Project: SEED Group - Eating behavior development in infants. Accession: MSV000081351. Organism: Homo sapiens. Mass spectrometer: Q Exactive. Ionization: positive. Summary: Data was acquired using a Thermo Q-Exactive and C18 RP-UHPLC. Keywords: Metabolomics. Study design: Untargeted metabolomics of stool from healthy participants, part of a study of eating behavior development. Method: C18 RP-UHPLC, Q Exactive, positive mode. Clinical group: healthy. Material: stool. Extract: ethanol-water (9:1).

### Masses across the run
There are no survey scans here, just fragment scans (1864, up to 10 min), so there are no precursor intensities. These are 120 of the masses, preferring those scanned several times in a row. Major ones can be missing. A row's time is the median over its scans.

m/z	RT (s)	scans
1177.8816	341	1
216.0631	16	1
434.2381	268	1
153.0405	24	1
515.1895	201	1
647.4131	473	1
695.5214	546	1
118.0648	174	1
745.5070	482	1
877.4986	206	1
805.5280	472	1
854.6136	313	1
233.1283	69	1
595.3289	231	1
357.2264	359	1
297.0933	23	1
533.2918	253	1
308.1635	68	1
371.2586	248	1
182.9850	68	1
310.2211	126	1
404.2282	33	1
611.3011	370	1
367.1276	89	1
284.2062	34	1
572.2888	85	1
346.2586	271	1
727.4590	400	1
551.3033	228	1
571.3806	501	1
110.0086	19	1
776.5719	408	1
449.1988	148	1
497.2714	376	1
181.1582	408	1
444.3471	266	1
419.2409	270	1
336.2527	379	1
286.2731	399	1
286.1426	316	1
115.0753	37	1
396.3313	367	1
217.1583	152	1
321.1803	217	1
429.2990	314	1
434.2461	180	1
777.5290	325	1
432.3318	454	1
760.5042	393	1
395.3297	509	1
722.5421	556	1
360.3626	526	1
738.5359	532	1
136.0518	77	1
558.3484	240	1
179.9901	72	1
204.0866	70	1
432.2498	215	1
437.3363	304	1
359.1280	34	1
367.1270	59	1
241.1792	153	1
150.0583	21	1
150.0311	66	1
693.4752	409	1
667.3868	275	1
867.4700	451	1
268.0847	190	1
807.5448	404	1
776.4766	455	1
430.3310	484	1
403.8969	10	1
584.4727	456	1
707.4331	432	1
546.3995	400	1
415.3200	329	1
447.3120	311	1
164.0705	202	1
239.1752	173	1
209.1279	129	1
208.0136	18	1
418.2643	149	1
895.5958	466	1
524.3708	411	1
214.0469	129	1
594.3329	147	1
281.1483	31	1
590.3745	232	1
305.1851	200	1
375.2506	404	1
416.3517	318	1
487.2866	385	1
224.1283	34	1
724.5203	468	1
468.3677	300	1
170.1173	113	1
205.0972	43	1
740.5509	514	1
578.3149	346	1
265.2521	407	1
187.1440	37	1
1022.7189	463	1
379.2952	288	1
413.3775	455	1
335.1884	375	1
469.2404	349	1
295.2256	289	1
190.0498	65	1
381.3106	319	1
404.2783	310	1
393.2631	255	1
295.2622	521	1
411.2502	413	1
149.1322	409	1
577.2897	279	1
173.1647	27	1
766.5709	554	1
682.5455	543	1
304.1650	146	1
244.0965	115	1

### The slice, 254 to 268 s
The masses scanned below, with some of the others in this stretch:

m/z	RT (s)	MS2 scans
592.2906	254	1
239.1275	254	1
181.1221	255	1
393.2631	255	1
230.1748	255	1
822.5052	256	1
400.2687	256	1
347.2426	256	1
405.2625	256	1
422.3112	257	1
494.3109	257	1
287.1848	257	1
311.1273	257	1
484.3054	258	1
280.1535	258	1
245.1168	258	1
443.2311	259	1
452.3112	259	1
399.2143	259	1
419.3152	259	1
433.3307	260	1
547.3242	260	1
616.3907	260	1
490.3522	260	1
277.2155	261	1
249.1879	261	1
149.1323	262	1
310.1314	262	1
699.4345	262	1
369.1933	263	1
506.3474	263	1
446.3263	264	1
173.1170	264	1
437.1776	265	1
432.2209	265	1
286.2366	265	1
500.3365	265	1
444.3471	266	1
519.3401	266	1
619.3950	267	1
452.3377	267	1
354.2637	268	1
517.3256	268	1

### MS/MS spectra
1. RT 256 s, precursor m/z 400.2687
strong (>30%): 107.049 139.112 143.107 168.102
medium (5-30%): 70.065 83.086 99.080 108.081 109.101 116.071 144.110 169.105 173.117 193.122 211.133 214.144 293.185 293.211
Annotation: Best ion formula, uncertain: C21H38NO6+.
Annotated peaks: 293.211: C18H29O3+; 214.144: C11H20NO3+; 211.133: C12H19O3+; 193.122: C12H17O2+; 173.117: C9H17O3+; 168.102: C9H14NO2+; 143.107: C8H15O2+; 139.112: C9H15O+; 116.071: C5H10NO2+; 109.101: C8H13+; 108.081: C7H10N+; 107.049: C7H7O+; 99.080: C6H11O+; 83.086: C6H11+; 70.065: C4H8N+

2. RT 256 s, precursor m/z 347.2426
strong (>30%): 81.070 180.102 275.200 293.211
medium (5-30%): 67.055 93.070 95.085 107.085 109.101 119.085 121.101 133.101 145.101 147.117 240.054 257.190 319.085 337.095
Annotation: Ion C18H35O6+, likely [M+H]+ of C18H34O6; structure open.
Annotated peaks: 293.211: C18H29O3+ (loss of 3 H2O); 275.200: C18H27O2+; 257.190: C18H25O+; 147.117: C11H15+; 145.101: C11H13+; 133.101: C10H13+; 121.101: C9H13+; 119.085: C9H11+; 109.101: C8H13+; 107.085: C8H11+; 95.085: C7H11+; 93.070: C7H9+; 81.070: C6H9+; 67.055: C5H7+

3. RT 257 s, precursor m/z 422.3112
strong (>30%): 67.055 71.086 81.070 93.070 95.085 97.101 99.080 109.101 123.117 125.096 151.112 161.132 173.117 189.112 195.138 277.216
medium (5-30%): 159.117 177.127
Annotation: Likely the lipid MG 18:1;O3 (C21H40O7, [M+NH4]+).
Annotated peaks: 277.216: C18H29O2+; 195.138: C12H19O2+; 189.112: C9H17O4+; 177.127: C12H17O+; 173.117: C9H17O3+; 161.132: C12H17+; 159.117: C12H15+; 151.112: C10H15O+; 125.096: C8H13O+; 123.117: C9H15+; 109.101: C8H13+; 99.080: C6H11O+; 97.101: C7H13+; 95.085: C7H11+; 93.070: C7H9+; 81.070: C6H9+; 71.086: C5H11+; 67.055: C5H7+

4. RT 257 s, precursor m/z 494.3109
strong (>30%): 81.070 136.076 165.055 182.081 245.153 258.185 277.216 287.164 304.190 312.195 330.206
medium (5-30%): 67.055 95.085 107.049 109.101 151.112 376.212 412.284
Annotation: Ion C27H44NO7+, likely [M+H]+ of C27H43NO7; structure open.
Annotated peaks: 412.284: C26H38NO3+; 376.212: C21H30NO5+; 330.206: C20H28NO3+; 304.190: C18H26NO3+; 287.164: C18H23O3+; 277.216: C18H29O2+; 258.185: C17H24NO+; 245.153: C16H21O2+; 182.081: C9H12NO3+; 165.055: C9H9O3+; 151.112: C10H15O+; 136.076: C8H10NO+; 109.101: C8H13+; 107.049: C7H7O+; 95.085: C7H11+; 81.070: C6H9+; 67.055: C5H7+

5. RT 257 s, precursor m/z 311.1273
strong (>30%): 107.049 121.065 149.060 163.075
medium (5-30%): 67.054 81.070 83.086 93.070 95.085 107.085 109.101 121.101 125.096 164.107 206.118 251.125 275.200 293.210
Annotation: Best ion formula, uncertain: C19H19O4+.
Annotated peaks: 163.075: C10H11O2+; 149.060: C9H9O2+; 125.096: C8H13O+; 121.101: C9H13+; 121.065: C8H9O+; 109.101: C8H13+; 107.085: C8H11+; 107.049: C7H7O+; 95.085: C7H11+; 93.070: C7H9+; 83.086: C6H11+; 81.070: C6H9+; 67.054: C5H7+

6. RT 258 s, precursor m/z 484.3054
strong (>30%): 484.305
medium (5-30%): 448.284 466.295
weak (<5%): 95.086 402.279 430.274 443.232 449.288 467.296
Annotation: The ion is C29H42NO5+.
Annotated peaks: 484.305: C29H42NO5+ precursor; 466.295: C29H40NO4+ (loss of H2O); 448.284: C29H38NO3+ (loss of 2 H2O); 430.274: C29H36NO2+ (loss of 3 H2O); 402.279: C28H36NO+; 95.086: C7H11+

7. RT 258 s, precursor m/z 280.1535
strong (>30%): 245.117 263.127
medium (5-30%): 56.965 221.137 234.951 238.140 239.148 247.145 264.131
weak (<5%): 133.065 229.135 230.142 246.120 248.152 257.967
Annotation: Best ion formula, uncertain: C15H22NO4+. This scan alone may not settle the call.
Annotated peaks: 263.127: C15H19O4+ (loss of NH3); 245.117: C15H17O3+ (loss of H2O + NH3); 133.065: C9H9O+

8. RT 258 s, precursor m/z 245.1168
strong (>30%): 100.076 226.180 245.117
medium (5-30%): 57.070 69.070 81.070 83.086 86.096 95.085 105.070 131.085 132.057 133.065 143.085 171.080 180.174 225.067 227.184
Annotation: By mass alone: 143.085 C11H11+, 131.085 C10H11+, 105.070 C8H9+, 100.076 C5H10NO+, 95.085 C7H11+, 86.096 C5H12N+, 83.086 C6H11+, 81.070 C6H9+, 69.070 C5H9+, 57.070 C4H9+.

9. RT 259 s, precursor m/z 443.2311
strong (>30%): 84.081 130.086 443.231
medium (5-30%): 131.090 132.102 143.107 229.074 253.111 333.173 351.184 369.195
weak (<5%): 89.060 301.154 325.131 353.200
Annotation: Ranked ion formulas (unconfirmed): C28H31N2O3+ 0.13; C20H35N4O5S+ 0.08. By mass alone: 143.107 C8H15O2+, 132.102 C6H14NO2+, 130.086 C6H12NO2+, 84.081 C5H10N+. Commonly read as 84.081 (lysine or pipecolate immonium), though other structures fit.

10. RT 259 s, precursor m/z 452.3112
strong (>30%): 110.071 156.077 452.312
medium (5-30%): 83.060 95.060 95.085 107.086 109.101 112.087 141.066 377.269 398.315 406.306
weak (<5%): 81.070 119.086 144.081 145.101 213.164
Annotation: Ion C24H42N3O5+, likely [M+H]+ of C24H41N3O5; structure open. Likely class: Carboxylic acids and derivatives.
Possible structures for C24H41N3O5 [M+H]+ (probability): O=C(O)CCCCCCCCCCCCCCCCC(=O)NC(Cc1cnc[nH]1)C(=O)O (in silico) (0.09); O=C(CCCCCCCC1OC1CCCCCCCCO)NC(Cc1cnc[nH]1)C(=O)O (in silico) (0.05); none of these (0.86)
Annotated peaks: 452.312: C24H42N3O5+ precursor; 406.306: C23H40N3O3+ (loss of CH2O2); 377.269: C23H37O4+ (loss of CH5N3O); 213.164: C16H21+; 156.077: C6H10N3O2+; 145.101: C11H13+; 144.081: C10H10N+; 141.066: C6H9N2O2+; 119.086: C9H11+; 112.087: C5H10N3+; 110.071: C5H8N3+; 109.101: C8H13+; 107.086: C8H11+; 95.085: C7H11+; 95.060: C5H7N2+; 83.060: C4H7N2+; 81.070: C6H9+

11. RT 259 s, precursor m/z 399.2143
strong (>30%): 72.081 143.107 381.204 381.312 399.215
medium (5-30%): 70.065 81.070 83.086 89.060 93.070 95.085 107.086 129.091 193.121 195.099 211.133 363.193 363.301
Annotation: Precursor loses H2O to 381.204, 2 H2O to 363.193. By mass alone: 143.107 C8H15O2+, 129.091 C7H13O2+, 107.086 C8H11+, 95.085 C7H11+, 93.070 C7H9+, 89.060 C4H9O2+, 83.086 C6H11+, 81.070 C6H9+, 72.081 C4H10N+, 70.065 C4H8N+. Commonly read as 89.060 (polyethylene glycol unit), 70.065 (proline immonium), though other structures fit.

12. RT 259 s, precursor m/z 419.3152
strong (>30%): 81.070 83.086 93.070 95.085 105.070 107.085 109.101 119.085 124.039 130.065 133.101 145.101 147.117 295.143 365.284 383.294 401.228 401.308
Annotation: The ion is C26H43O4+.
Annotated peaks: 383.294: C26H39O2+ (loss of 2 H2O); 365.284: C26H37O+ (loss of 3 H2O); 147.117: C11H15+; 145.101: C11H13+; 133.101: C10H13+; 119.085: C9H11+; 109.101: C8H13+; 107.085: C8H11+; 105.070: C8H9+; 95.085: C7H11+; 93.070: C7H9+; 83.086: C6H11+; 81.070: C6H9+

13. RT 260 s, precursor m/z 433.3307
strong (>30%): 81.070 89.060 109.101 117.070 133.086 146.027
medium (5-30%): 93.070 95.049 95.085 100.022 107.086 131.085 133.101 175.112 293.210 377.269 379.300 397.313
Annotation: Precursor loses 3 H2O to 379.300, C4H8 to 377.269. By mass alone: 133.101 C10H13+, 133.086 C6H13O3+, 131.085 C10H11+, 117.070 C9H9+, 109.101 C8H13+, 107.086 C8H11+, 95.085 C7H11+, 93.070 C7H9+, 89.060 C4H9O2+, 81.070 C6H9+. Commonly read as 133.086 (polyethylene glycol unit), 89.060 (polyethylene glycol unit), though other structures fit.

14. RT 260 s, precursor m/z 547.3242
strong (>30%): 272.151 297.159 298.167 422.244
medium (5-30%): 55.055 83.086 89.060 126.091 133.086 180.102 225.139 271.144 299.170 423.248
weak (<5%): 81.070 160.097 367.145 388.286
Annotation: Best ion formula, uncertain: C32H43N4O4+. This scan alone may not settle the call.
Annotated peaks: 422.244: C25H32N3O3+; 298.167: C18H22N2O2+•; 297.159: C18H21N2O2+; 272.151: C16H20N2O2+•; 271.144: C16H19N2O2+; 225.139: C15H17N2+; 180.102: C10H14NO2+; 160.097: C7H14NO3+; 126.091: C7H12NO+; 83.086: C6H11+; 81.070: C6H9+; 55.055: C4H7+

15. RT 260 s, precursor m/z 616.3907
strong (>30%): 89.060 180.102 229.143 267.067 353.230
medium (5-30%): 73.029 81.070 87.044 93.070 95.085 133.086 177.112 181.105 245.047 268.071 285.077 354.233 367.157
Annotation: Best ion formula, uncertain: C28H58NO13+. This scan alone may not settle the call.
Annotated peaks: 229.143: C12H21O4+; 180.102: C10H14NO2+; 177.112: C8H17O4+; 133.086: C6H13O3+; 95.085: C7H11+; 93.070: C7H9+; 89.060: C4H9O2+; 87.044: C4H7O2+; 81.070: C6H9+; 73.029: C3H5O2+

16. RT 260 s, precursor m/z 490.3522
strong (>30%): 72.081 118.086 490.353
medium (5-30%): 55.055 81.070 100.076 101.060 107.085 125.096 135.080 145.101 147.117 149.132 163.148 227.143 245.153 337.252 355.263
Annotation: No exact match. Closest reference: a known compound, CC(C)C(NC(=O)CCC(C)C1CCC2C3CCC4CC(O)CCC4(C)C3CCC12C)C(=O)O ([M+H]+ 476.3734), shifted by +13.9793 (+O -H2). Ion C29H48NO5+, neutral C29H47NO5. The formula is firmer than the structure.
Annotated peaks: 490.353: C29H48NO5+ precursor; 355.263: C24H35O2+; 227.143: C16H19O+; 149.132: C11H17+; 147.117: C11H15+; 145.101: C11H13+; 135.080: C9H11O+; 118.086: C5H12NO2+; 107.085: C8H11+; 81.070: C6H9+; 72.081: C4H10N+; 55.055: C4H7+

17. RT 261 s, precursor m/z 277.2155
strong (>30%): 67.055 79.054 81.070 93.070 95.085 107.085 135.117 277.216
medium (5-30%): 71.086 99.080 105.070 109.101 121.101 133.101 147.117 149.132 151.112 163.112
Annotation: The ion is C18H29O2+.
Annotated peaks: 277.216: C18H29O2+ precursor; 163.112: C11H15O+; 151.112: C10H15O+; 149.132: C11H17+; 147.117: C11H15+; 135.117: C10H15+; 133.101: C10H13+; 121.101: C9H13+; 109.101: C8H13+; 107.085: C8H11+; 105.070: C8H9+; 99.080: C6H11O+; 95.085: C7H11+; 93.070: C7H9+; 81.070: C6H9+; 79.054: C6H7+; 71.086: C5H11+; 67.055: C5H7+

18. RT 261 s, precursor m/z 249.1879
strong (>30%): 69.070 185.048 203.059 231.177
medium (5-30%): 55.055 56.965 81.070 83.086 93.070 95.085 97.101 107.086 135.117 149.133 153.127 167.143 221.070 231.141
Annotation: Ion C13H29O2S+, likely [M+H]+ of C13H28O2S; structure open. This scan alone may not settle the call.
Annotated peaks: 231.177: C13H27OS+ (loss of H2O); 167.143: C11H19O+; 153.127: C10H17O+; 149.133: C11H17+; 135.117: C10H15+; 107.086: C8H11+; 97.101: C7H13+; 95.085: C7H11+; 93.070: C7H9+; 83.086: C6H11+; 81.070: C6H9+; 69.070: C5H9+; 55.055: C4H7+

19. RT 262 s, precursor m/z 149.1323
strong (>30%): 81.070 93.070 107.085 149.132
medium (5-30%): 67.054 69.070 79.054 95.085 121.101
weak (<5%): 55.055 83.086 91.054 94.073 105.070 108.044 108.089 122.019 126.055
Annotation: The ion is C11H17+.
Annotated peaks: 149.132: C11H17+ precursor; 121.101: C9H13+ (loss of C2H4); 107.085: C8H11+ (loss of C3H6); 105.070: C8H9+ (loss of C3H8); 95.085: C7H11+ (loss of C4H6); 93.070: C7H9+ (loss of C4H8); 91.054: C7H7+ (loss of C4H10); 83.086: C6H11+ (loss of C5H6); 81.070: C6H9+ (loss of C5H8); 79.054: C6H7+ (loss of C5H10); 69.070: C5H9+ (loss of C6H8); 67.054: C5H7+ (loss of C6H10); 55.055: C4H7+ (loss of C7H10)

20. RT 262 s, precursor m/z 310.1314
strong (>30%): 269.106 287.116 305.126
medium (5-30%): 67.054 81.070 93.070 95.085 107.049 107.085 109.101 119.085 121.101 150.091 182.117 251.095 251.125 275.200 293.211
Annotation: By mass alone: 121.101 C9H13+, 119.085 C9H11+, 109.101 C8H13+, 107.085 C8H11+, 107.049 C7H7O+, 95.085 C7H11+, 93.070 C7H9+, 81.070 C6H9+, 67.054 C5H7+.

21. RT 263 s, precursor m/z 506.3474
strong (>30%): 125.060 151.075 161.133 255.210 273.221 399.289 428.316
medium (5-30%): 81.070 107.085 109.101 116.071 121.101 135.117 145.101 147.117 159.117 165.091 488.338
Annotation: Best ion formula, uncertain: C29H48NO6+. This ion alone may not settle the call.
Annotated peaks: 488.338: C29H46NO5+ (loss of H2O); 428.316: C27H42NO3+ (loss of C2H6O3); 399.289: C26H39O3+; 273.221: C19H29O+; 255.210: C19H27+; 165.091: C10H13O2+; 161.133: C12H17+; 159.117: C12H15+; 151.075: C9H11O2+; 147.117: C11H15+; 145.101: C11H13+; 135.117: C10H15+; 125.060: C7H9O2+; 121.101: C9H13+; 116.071: C5H10NO2+; 109.101: C8H13+; 107.085: C8H11+; 81.070: C6H9+

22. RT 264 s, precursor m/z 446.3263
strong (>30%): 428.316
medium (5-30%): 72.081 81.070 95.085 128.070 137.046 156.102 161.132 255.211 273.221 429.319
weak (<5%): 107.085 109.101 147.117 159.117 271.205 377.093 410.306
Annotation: The ion is C27H44NO4+. Likely class: Steroids and steroid derivatives.
Annotated peaks: 428.316: C27H42NO3+ (loss of H2O); 410.306: C27H40NO2+ (loss of 2 H2O); 273.221: C19H29O+; 271.205: C19H27O+; 255.211: C19H27+; 161.132: C12H17+; 159.117: C12H15+; 156.102: C8H14NO2+; 147.117: C11H15+; 128.070: C6H10NO2+; 109.101: C8H13+; 107.085: C8H11+; 95.085: C7H11+; 81.070: C6H9+; 72.081: C4H10N+

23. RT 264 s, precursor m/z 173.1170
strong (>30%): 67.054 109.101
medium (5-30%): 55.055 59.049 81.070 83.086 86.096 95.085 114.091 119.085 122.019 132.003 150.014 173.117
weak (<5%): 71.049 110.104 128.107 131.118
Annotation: Precursor loses CH2O2 + H2O to 109.101. By mass alone: 109.101 C8H13+, 95.085 C7H11+, 83.086 C6H11+, 81.070 C6H9+, 67.054 C5H7+, 59.049 C3H7O+, 55.055 C4H7+.

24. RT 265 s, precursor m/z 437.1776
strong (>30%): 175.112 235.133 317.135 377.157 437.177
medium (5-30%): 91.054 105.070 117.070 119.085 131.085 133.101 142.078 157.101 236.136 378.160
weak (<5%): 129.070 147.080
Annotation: Ion C20H30NaO9+, likely [M+Na]+ of C20H30O9; structure open.
Possible structures for C20H30O9 [M+Na]+ (probability): C=C(CCOC(C)=O)CC1CC(OC(C)=O)C(OC(C)=O)C(CCOC(C)=O)O1 (0.11); CC(=O)OC(C)CC(CC(CC1CC2CC(CC(=O)O2)O1)OC(C)=O)OC(C)=O (in silico) (0.09); CC(=O)OC(C)CC(CC(CC1CC(OC(C)=O)C=CO1)OC(C)=O)OC(C)=O (in silico) (0.05); C=CC(CC(COC(C)=O)OC(C)=O)OC(C=C)CC(COC(C)=O)OC(C)=O (0.04); none of these (0.71)
Annotated peaks: 437.177: C20H30NaO9+ precursor; 377.157: C18H26NaO7+ (loss of C2H4O2); 317.135: C16H22NaO5+; 235.133: C14H19O3+; 175.112: C12H15O+; 157.101: C12H13+; 147.080: C10H11O+; 133.101: C10H13+; 131.085: C10H11+; 129.070: C10H9+; 119.085: C9H11+; 117.070: C9H9+; 105.070: C8H9+; 91.054: C7H7+

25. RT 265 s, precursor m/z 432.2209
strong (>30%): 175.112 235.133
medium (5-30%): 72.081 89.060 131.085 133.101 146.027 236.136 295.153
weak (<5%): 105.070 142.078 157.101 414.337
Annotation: Elutes with scan 24, and together they fit one molecule, C20H30O9, as [M+Na]+ there and [M+NH4]+ here. That would make the ion C20H34NO9+.
Annotated peaks: 295.153: C16H23O5+; 235.133: C14H19O3+; 175.112: C12H15O+; 157.101: C12H13+; 133.101: C10H13+; 131.085: C10H11+; 105.070: C8H9+; 89.060: C4H9O2+

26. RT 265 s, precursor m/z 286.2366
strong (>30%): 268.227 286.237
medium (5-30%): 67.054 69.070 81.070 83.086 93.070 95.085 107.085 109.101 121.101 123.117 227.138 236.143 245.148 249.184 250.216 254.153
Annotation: Best ion formula, uncertain: C16H32NO3+.
Annotated peaks: 286.237: C16H32NO3+ precursor; 268.227: C16H30NO2+ (loss of H2O); 250.216: C16H28NO+ (loss of 2 H2O); 123.117: C9H15+; 121.101: C9H13+; 109.101: C8H13+; 107.085: C8H11+; 95.085: C7H11+; 93.070: C7H9+; 83.086: C6H11+; 81.070: C6H9+; 69.070: C5H9+; 67.054: C5H7+

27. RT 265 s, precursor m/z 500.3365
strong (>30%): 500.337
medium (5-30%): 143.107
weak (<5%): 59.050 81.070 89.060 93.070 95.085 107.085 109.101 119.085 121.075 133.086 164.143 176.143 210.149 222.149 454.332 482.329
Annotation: Ion C30H46NO5+, likely [M+H]+ of C30H45NO5; structure open.
Annotated peaks: 500.337: C30H46NO5+ precursor; 454.332: C29H44NO3+ (loss of CH2O2); 222.149: C13H20NO2+; 210.149: C12H20NO2+; 176.143: C12H18N+; 164.143: C11H18N+; 143.107: C8H15O2+; 119.085: C9H11+; 109.101: C8H13+; 107.085: C8H11+; 95.085: C7H11+; 93.070: C7H9+; 81.070: C6H9+; 59.050: C3H7O+

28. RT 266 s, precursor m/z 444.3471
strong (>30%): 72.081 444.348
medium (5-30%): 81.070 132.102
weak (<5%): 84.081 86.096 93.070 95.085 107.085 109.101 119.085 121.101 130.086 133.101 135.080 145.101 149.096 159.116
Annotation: The ion is C28H46NO3+.
Annotated peaks: 444.348: C28H46NO3+ precursor; 159.116: C12H15+; 149.096: C10H13O+; 145.101: C11H13+; 135.080: C9H11O+; 133.101: C10H13+; 132.102: C6H14NO2+; 130.086: C6H12NO2+; 121.101: C9H13+; 119.085: C9H11+; 109.101: C8H13+; 107.085: C8H11+; 95.085: C7H11+; 93.070: C7H9+; 86.096: C5H12N+; 84.081: C5H10N+; 81.070: C6H9+; 72.081: C4H10N+

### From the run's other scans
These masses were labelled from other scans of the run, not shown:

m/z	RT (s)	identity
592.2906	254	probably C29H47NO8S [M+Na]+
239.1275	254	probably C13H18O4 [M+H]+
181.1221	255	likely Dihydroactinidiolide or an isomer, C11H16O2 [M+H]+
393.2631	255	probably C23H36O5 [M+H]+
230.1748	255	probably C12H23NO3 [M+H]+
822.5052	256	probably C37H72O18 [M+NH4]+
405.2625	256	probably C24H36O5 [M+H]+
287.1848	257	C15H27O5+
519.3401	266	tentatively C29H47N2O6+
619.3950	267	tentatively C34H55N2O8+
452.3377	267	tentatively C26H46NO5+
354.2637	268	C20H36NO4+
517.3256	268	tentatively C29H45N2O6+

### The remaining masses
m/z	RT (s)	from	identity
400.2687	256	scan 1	tentatively C21H38NO6+
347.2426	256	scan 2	probably C18H34O6 [M+H]+
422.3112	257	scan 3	likely MG 18:1;O3, C21H40O7 [M+NH4]+
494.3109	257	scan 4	probably C27H43NO7 [M+H]+
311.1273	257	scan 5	tentatively C19H19O4+
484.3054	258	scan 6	C29H42NO5+
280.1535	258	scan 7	tentatively C15H22NO4+
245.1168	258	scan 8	no label
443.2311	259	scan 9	no label
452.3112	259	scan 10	probably C24H41N3O5 [M+H]+
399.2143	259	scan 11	no label
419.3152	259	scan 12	C26H43O4+
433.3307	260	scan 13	no label
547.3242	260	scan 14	tentatively C32H43N4O4+
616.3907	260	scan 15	tentatively C28H58NO13+
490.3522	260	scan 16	probably C29H47NO5 [M+H]+
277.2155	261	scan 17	C18H29O2+
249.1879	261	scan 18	probably C13H28O2S [M+H]+
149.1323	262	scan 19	C11H17+
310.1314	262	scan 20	no label
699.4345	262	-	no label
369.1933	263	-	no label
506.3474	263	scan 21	tentatively C29H48NO6+
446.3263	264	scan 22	C27H44NO4+
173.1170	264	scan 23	no label
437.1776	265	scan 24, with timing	probably [M+Na]+ of the molecule that gives 432.2209 (C20H30O9)
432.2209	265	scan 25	probably C20H30O9 [M+NH4]+
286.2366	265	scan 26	tentatively C16H32NO3+
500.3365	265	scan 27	probably C30H45NO5 [M+H]+
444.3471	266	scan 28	C28H46NO3+

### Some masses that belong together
- At 265 s, 2 masses probably come from one molecule, C20H30O9: 432.2209 [M+NH4]+ and 437.1776 [M+Na]+.